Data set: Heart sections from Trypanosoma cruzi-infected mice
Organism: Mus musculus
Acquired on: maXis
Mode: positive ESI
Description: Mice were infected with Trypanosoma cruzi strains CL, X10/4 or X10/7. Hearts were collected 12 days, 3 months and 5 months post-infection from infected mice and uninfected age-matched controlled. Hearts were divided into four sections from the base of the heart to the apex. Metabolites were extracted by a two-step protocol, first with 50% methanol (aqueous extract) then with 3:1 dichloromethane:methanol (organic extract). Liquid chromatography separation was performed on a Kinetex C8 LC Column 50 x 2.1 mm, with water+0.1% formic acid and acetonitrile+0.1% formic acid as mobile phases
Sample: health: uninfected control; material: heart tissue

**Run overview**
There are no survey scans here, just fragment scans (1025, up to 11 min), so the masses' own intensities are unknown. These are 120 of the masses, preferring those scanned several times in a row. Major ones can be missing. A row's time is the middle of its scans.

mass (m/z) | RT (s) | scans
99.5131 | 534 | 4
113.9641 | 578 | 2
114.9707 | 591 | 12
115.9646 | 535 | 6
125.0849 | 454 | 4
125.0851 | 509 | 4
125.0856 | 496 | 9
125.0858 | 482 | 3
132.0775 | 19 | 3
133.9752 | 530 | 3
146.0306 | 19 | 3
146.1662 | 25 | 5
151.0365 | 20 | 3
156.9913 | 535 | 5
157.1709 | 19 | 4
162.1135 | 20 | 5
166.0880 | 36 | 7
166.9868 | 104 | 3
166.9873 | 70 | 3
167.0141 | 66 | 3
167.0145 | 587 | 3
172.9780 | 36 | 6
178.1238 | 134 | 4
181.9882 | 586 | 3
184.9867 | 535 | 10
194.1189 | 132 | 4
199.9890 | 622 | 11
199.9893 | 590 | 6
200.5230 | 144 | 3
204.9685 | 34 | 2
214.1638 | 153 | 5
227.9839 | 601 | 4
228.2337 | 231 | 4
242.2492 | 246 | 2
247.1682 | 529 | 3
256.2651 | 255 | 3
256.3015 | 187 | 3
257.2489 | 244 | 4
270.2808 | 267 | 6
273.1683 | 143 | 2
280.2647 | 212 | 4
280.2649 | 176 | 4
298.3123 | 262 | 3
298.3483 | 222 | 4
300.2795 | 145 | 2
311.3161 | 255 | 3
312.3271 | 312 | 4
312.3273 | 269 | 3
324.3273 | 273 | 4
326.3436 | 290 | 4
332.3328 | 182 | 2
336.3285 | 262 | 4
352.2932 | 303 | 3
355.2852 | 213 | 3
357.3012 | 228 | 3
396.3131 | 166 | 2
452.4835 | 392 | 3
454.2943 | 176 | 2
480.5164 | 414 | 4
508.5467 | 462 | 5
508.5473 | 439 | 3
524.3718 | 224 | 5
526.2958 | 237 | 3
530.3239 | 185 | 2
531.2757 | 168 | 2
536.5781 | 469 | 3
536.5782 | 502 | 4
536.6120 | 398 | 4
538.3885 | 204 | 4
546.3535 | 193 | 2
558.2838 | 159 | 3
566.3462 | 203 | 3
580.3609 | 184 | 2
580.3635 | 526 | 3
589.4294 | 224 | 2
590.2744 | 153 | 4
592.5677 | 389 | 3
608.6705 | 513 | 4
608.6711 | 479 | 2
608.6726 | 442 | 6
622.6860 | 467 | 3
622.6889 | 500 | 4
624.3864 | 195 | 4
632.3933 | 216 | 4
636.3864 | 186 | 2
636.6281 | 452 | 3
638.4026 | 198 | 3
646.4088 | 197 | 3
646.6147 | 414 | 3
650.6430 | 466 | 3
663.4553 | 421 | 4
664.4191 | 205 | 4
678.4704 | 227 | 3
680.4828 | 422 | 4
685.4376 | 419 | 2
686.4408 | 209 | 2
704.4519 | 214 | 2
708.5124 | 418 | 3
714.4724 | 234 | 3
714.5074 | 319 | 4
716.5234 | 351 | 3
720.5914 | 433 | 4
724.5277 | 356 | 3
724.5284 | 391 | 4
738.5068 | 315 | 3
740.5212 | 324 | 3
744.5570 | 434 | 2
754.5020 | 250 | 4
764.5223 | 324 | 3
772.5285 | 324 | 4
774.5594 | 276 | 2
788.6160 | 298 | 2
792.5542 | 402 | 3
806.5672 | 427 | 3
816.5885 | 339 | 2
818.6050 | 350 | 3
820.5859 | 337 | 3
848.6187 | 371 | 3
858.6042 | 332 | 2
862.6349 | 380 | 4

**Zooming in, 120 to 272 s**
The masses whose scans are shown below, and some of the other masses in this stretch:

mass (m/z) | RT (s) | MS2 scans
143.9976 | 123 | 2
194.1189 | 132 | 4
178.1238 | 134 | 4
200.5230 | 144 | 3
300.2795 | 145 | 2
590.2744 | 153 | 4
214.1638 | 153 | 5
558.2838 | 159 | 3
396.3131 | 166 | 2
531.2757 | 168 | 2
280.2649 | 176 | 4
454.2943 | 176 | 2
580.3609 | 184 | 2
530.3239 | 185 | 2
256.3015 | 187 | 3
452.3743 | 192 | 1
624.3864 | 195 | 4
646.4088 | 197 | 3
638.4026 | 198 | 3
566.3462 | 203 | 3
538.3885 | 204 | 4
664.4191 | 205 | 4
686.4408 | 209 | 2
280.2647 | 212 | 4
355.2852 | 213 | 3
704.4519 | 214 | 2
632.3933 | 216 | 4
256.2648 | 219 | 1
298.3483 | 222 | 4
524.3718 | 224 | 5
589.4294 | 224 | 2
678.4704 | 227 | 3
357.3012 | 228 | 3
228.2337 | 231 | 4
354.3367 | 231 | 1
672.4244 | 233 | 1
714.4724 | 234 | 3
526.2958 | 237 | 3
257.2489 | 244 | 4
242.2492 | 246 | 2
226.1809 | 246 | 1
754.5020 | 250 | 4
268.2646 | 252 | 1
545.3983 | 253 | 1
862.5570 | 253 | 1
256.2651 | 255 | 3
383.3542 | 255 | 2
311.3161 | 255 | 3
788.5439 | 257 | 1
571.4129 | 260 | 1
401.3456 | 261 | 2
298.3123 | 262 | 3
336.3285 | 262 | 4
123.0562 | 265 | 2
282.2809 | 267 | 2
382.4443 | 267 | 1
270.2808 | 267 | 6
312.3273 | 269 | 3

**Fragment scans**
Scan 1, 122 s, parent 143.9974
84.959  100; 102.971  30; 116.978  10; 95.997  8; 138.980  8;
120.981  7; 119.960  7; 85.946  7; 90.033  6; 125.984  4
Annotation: Likely inorganic or metal-containing ion.

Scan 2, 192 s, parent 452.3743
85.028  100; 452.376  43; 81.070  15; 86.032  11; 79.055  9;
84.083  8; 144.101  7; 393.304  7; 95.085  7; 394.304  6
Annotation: [M+H]+ of CAR 20:2, C27H49NO4 (rule-based lipid annotation).
Assigned peaks: 79.055 C6H7+; 81.070 C6H9+; 84.083 C5H10N+; 85.028 C4H5O2+; 95.085 C7H11+; 144.101 C7H14NO2+; 393.304 C24H41O4+; 452.376 precursor

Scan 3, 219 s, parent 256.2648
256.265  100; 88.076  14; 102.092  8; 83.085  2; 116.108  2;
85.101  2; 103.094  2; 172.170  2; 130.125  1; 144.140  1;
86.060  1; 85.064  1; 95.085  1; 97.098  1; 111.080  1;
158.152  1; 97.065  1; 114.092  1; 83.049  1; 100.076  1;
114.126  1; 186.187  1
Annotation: [M+H]+ of C16H33NO. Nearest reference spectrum Palmitamide, CCCCCCCCCCCCCCCC(N)=O; the fit is partial, so an isomer is as likely. Branching and double-bond position are not determined by this spectrum.
Assigned peaks: 83.085 C6H11+; 85.101 C6H13+; 86.060 C4H8NO+; 88.076 C4H10NO+; 100.076 C5H10NO+; 102.092 C5H12NO+; 116.108 C6H14NO+; 130.125 C7H16NO+; 158.152 C9H20NO+; 172.170 C10H22NO+; 186.187 C11H24NO+; 256.265 precursor

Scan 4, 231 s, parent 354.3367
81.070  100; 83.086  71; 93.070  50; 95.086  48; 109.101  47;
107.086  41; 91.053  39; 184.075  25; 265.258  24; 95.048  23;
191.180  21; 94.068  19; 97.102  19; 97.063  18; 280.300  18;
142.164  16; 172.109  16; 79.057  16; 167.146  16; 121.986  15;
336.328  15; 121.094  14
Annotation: Ion formula probably C22H44NO2+.
Assigned peaks: 81.070 C6H9+; 83.086 C6H11+; 91.053 C7H7+; 93.070 C7H9+; 95.048 C6H7O+; 95.086 C7H11+; 97.063 C6H9O+; 97.102 C7H13+; 107.086 C8H11+; 109.101 C8H13+; 191.180 C14H23+; 280.300 C19H38N+; 336.328 C22H42NO+

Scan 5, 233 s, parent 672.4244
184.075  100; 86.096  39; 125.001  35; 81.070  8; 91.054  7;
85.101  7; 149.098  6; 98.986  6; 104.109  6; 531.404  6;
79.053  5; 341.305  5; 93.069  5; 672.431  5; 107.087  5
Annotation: Ion formula C35H63NO9P+; adduct and structure open.
Assigned peaks: 79.053 C6H7+; 81.070 C6H9+; 85.101 C6H13+; 86.096 C5H12N+; 91.054 C7H7+; 93.069 C7H9+; 98.986 H4O4P+; 107.087 C8H11+; 149.098 C10H13O+; 341.305 C21H41O3+; 531.404 C33H55O5+; 672.431 precursor

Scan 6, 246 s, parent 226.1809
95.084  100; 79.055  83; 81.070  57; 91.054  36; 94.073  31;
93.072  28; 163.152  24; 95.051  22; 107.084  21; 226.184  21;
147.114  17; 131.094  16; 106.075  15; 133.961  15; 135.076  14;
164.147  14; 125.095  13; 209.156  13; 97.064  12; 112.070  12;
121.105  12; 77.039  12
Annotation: C13H24NO2+; most likely C13H23NO2 as [M+H]+. No structure assigned.
Assigned peaks: 77.039 C6H5+; 79.055 C6H7+; 81.070 C6H9+; 91.054 C7H7+; 93.072 C7H9+; 95.051 C6H7O+; 95.084 C7H11+; 97.064 C6H9O+; 107.084 C8H11+; 125.095 C8H13O+; 209.156 C13H21O2+

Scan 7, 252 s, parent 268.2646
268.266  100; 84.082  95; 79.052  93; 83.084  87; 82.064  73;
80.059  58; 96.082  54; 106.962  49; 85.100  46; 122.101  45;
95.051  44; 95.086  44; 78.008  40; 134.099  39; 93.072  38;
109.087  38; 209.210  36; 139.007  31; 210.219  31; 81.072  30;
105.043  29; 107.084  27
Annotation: Small ions: 96.082 C6H10N+, 85.100 C6H13+, 84.082 C5H10N+, 83.084 C6H11+, 81.072 C6H9+. Possible markers: 84.082 (lysine or pipecolate immonium). No formula scored well. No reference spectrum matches.

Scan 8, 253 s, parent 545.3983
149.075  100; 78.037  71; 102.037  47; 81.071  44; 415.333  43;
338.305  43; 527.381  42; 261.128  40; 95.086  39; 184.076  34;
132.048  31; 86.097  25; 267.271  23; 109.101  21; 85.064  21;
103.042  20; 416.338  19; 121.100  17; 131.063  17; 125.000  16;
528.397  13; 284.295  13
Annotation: Formula candidates: C29H57N2O5S+, score 0.51. Under C29H57N2O5S+: assigned ions: 338.305 C21H40NO2+, 284.295 C18H38NO+, 267.271 C18H35O+, 149.075 C5H13N2OS+, 132.048 C5H10NOS+, 131.063 C5H11N2S+, 121.100 C9H13+, 109.101 C8H13+, 102.037 C4H8NS+, 95.086 C7H11+, 86.097 C5H12N+, 85.064 C5H9O+, 81.071 C6H9+, 78.037 C2H8NS+. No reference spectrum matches.

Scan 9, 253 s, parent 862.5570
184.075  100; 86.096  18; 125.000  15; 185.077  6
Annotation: Ion formula probably C46H82NNaO10P+. Another ion of the same compound would help confirm this.
Assigned peaks: 86.096 C5H12N+

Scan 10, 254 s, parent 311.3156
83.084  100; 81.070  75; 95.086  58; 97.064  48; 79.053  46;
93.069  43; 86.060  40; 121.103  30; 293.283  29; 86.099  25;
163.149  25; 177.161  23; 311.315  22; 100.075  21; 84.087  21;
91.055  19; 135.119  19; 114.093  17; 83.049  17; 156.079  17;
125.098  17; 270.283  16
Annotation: Small ions: 95.086 C7H11+, 91.055 C7H7+, 86.060 C4H8NO+, 83.084 C6H11+. Possible markers: 91.055 (benzyl or tropylium). Formula candidates: C18H39N4+, score 0.11. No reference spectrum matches.

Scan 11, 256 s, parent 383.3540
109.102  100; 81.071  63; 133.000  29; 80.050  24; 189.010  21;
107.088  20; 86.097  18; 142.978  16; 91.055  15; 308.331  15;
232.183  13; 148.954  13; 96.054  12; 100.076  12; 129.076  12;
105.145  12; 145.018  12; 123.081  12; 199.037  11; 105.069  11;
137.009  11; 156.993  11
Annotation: Small ions: 109.102 C8H13+, 86.097 C5H12N+, 81.071 C6H9+, 80.050 C5H6N+. Possible markers: 86.097 (leucine or isoleucine immonium). No formula scored well. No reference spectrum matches.

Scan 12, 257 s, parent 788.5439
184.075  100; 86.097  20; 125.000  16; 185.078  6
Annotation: Probably PS 36:2, C42H78NO10P, as [M+H]+.
Assigned peaks: 86.097 C5H12N+

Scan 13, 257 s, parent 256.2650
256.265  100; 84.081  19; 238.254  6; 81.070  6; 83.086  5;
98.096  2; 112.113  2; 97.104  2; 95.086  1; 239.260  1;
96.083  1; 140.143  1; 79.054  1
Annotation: Ion formula probably C16H34NO+.
Assigned peaks: 79.054 C6H7+; 81.070 C6H9+; 83.086 C6H11+; 84.081 C5H10N+; 95.086 C7H11+; 98.096 C6H12N+; 112.113 C7H14N+; 140.143 C9H18N+; 238.254 C16H32N+; 256.265 precursor

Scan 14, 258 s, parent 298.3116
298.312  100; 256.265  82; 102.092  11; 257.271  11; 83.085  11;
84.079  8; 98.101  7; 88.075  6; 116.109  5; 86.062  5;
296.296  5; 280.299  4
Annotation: C19H40NO+; most likely C19H39NO as [M+H]+. No structure assigned. A better scan would help confirm this.
Assigned peaks: 83.085 C6H11+; 84.079 C5H10N+; 88.075 C4H10NO+; 102.092 C5H12NO+; 116.109 C6H14NO+; 256.265 C16H34NO+; 280.299 C19H38N+; 298.312 precursor
Candidates for C19H39NO [M+H]+, with the chance of each: Hexadecanoic acid propylamide, CCCCCCCCCCCCCCCC(=O)NCCC 0.25; Palmitoylisopropylamide, CCCCCCCCCCCCCCCC(=O)NC(C)C 0.03; other 0.72

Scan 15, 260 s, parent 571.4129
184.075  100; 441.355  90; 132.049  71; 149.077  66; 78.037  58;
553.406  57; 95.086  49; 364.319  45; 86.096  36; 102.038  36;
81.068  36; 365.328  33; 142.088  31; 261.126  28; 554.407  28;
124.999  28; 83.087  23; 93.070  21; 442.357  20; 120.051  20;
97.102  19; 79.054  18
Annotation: Mass differences fit H2O to 553.406. Small ions: 142.088 C7H12NO2+, 97.102 C7H13+, 86.096 C5H12N+, 83.087 C6H11+. No formula scored well. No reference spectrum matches.

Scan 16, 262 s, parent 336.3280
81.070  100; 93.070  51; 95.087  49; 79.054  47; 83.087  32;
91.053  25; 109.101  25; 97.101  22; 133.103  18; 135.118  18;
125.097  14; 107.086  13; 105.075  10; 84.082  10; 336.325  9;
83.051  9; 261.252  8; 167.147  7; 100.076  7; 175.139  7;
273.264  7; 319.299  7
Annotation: Ion formula C22H42NO+; adduct and structure open.
Assigned peaks: 79.054 C6H7+; 81.070 C6H9+; 83.051 C5H7O+; 83.087 C6H11+; 84.082 C5H10N+; 91.053 C7H7+; 93.070 C7H9+; 95.087 C7H11+; 97.101 C7H13+; 100.076 C5H10NO+; 107.086 C8H11+; 109.101 C8H13+; 125.097 C8H13O+; 135.118 C10H15+; 319.299 C22H39O+; 336.325 precursor

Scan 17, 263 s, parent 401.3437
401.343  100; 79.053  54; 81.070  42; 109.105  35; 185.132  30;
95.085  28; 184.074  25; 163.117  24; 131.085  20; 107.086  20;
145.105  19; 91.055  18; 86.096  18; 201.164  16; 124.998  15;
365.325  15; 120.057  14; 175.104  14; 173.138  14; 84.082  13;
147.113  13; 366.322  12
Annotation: Mass differences fit 2 H2O to 365.325. Small ions: 91.055 C7H7+, 86.096 C5H12N+, 84.082 C5H10N+. Possible markers: 91.055 (benzyl or tropylium), 84.082 (lysine or pipecolate immonium). No formula scored well. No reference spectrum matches.

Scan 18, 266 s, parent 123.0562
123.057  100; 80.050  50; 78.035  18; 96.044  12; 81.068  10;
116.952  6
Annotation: [M+H]+ of C6H6N2O, probably Nicotinamide, NC(=O)c1cccnc1. A better scan would help confirm this.
Assigned peaks: 78.035 C5H4N+; 80.050 C5H6N+; 96.044 C5H6NO+; 123.057 precursor
Candidates for C6H6N2O [M+H]+, with the chance of each: Nicotinamide, NC(=O)c1cccnc1 0.79; other 0.21

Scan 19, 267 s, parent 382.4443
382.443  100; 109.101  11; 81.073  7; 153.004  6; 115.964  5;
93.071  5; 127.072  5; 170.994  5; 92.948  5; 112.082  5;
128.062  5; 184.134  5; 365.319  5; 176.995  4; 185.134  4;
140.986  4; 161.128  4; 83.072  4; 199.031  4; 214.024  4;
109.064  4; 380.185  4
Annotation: Small ions: 93.071 C7H9+. No formula scored well. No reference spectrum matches.

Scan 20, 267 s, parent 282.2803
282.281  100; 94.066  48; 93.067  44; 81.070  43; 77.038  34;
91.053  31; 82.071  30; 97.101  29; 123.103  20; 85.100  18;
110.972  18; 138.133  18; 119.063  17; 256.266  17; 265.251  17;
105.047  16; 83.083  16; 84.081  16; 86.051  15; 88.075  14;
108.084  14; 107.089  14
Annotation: Ion formula probably C18H36NO+.

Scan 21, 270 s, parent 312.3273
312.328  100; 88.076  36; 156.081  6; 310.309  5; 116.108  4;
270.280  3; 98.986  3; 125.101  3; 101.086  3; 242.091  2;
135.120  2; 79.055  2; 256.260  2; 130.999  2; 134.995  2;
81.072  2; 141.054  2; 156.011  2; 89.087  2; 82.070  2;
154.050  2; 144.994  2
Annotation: Ion formula probably C20H42NO+.
Assigned peaks: 79.055 C6H7+; 88.076 C4H10NO+; 116.108 C6H14NO+; 270.280 C17H36NO+; 312.328 precursor

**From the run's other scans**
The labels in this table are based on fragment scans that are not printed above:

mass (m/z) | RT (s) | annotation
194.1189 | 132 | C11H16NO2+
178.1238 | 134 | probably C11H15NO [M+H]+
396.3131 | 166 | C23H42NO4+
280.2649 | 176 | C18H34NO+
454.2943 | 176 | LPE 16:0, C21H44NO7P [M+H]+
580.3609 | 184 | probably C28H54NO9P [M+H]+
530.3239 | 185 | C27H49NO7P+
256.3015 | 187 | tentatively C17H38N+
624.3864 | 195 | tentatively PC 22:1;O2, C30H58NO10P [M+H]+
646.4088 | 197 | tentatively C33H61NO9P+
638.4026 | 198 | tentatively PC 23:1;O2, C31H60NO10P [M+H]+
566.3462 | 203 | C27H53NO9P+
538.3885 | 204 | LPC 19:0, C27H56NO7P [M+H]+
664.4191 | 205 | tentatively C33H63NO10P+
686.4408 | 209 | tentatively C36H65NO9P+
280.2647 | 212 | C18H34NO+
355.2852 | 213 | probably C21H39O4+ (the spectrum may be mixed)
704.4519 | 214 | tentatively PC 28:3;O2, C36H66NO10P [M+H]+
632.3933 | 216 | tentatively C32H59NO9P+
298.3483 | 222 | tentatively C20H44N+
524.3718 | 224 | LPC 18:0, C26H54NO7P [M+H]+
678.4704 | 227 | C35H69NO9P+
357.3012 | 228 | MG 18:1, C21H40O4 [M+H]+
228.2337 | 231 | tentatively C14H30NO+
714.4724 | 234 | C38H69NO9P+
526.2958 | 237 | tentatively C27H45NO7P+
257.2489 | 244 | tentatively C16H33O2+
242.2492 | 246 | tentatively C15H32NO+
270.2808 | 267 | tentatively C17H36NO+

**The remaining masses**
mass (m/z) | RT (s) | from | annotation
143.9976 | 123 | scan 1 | probably an inorganic or metal-containing ion
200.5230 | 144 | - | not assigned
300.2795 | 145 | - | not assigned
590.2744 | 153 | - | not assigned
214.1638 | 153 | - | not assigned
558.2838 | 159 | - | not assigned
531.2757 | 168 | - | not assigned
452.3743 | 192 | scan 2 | CAR 20:2, C27H49NO4 [M+H]+
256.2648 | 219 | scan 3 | tentatively Palmitamide or an isomer, C16H33NO [M+H]+, usually a lab contaminant
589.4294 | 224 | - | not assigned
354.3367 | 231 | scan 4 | tentatively C22H44NO2+
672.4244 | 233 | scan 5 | C35H63NO9P+
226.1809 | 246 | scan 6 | probably C13H23NO2 [M+H]+
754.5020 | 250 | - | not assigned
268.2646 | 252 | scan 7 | not assigned
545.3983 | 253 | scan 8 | not assigned
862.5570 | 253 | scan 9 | tentatively C46H82NNaO10P+
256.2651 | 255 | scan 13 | tentatively C16H34NO+
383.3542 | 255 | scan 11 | not assigned
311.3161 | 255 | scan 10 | not assigned
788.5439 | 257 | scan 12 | likely PS 36:2, C42H78NO10P [M+H]+
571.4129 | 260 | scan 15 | not assigned
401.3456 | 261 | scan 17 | not assigned
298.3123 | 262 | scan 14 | probably C19H39NO [M+H]+
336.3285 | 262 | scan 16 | C22H42NO+
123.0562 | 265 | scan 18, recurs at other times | likely Nicotinamide, C6H6N2O [M+H]+ (perhaps background, or a peak's tail)
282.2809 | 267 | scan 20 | tentatively C18H36NO+
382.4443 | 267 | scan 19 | not assigned
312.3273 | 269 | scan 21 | tentatively C20H42NO+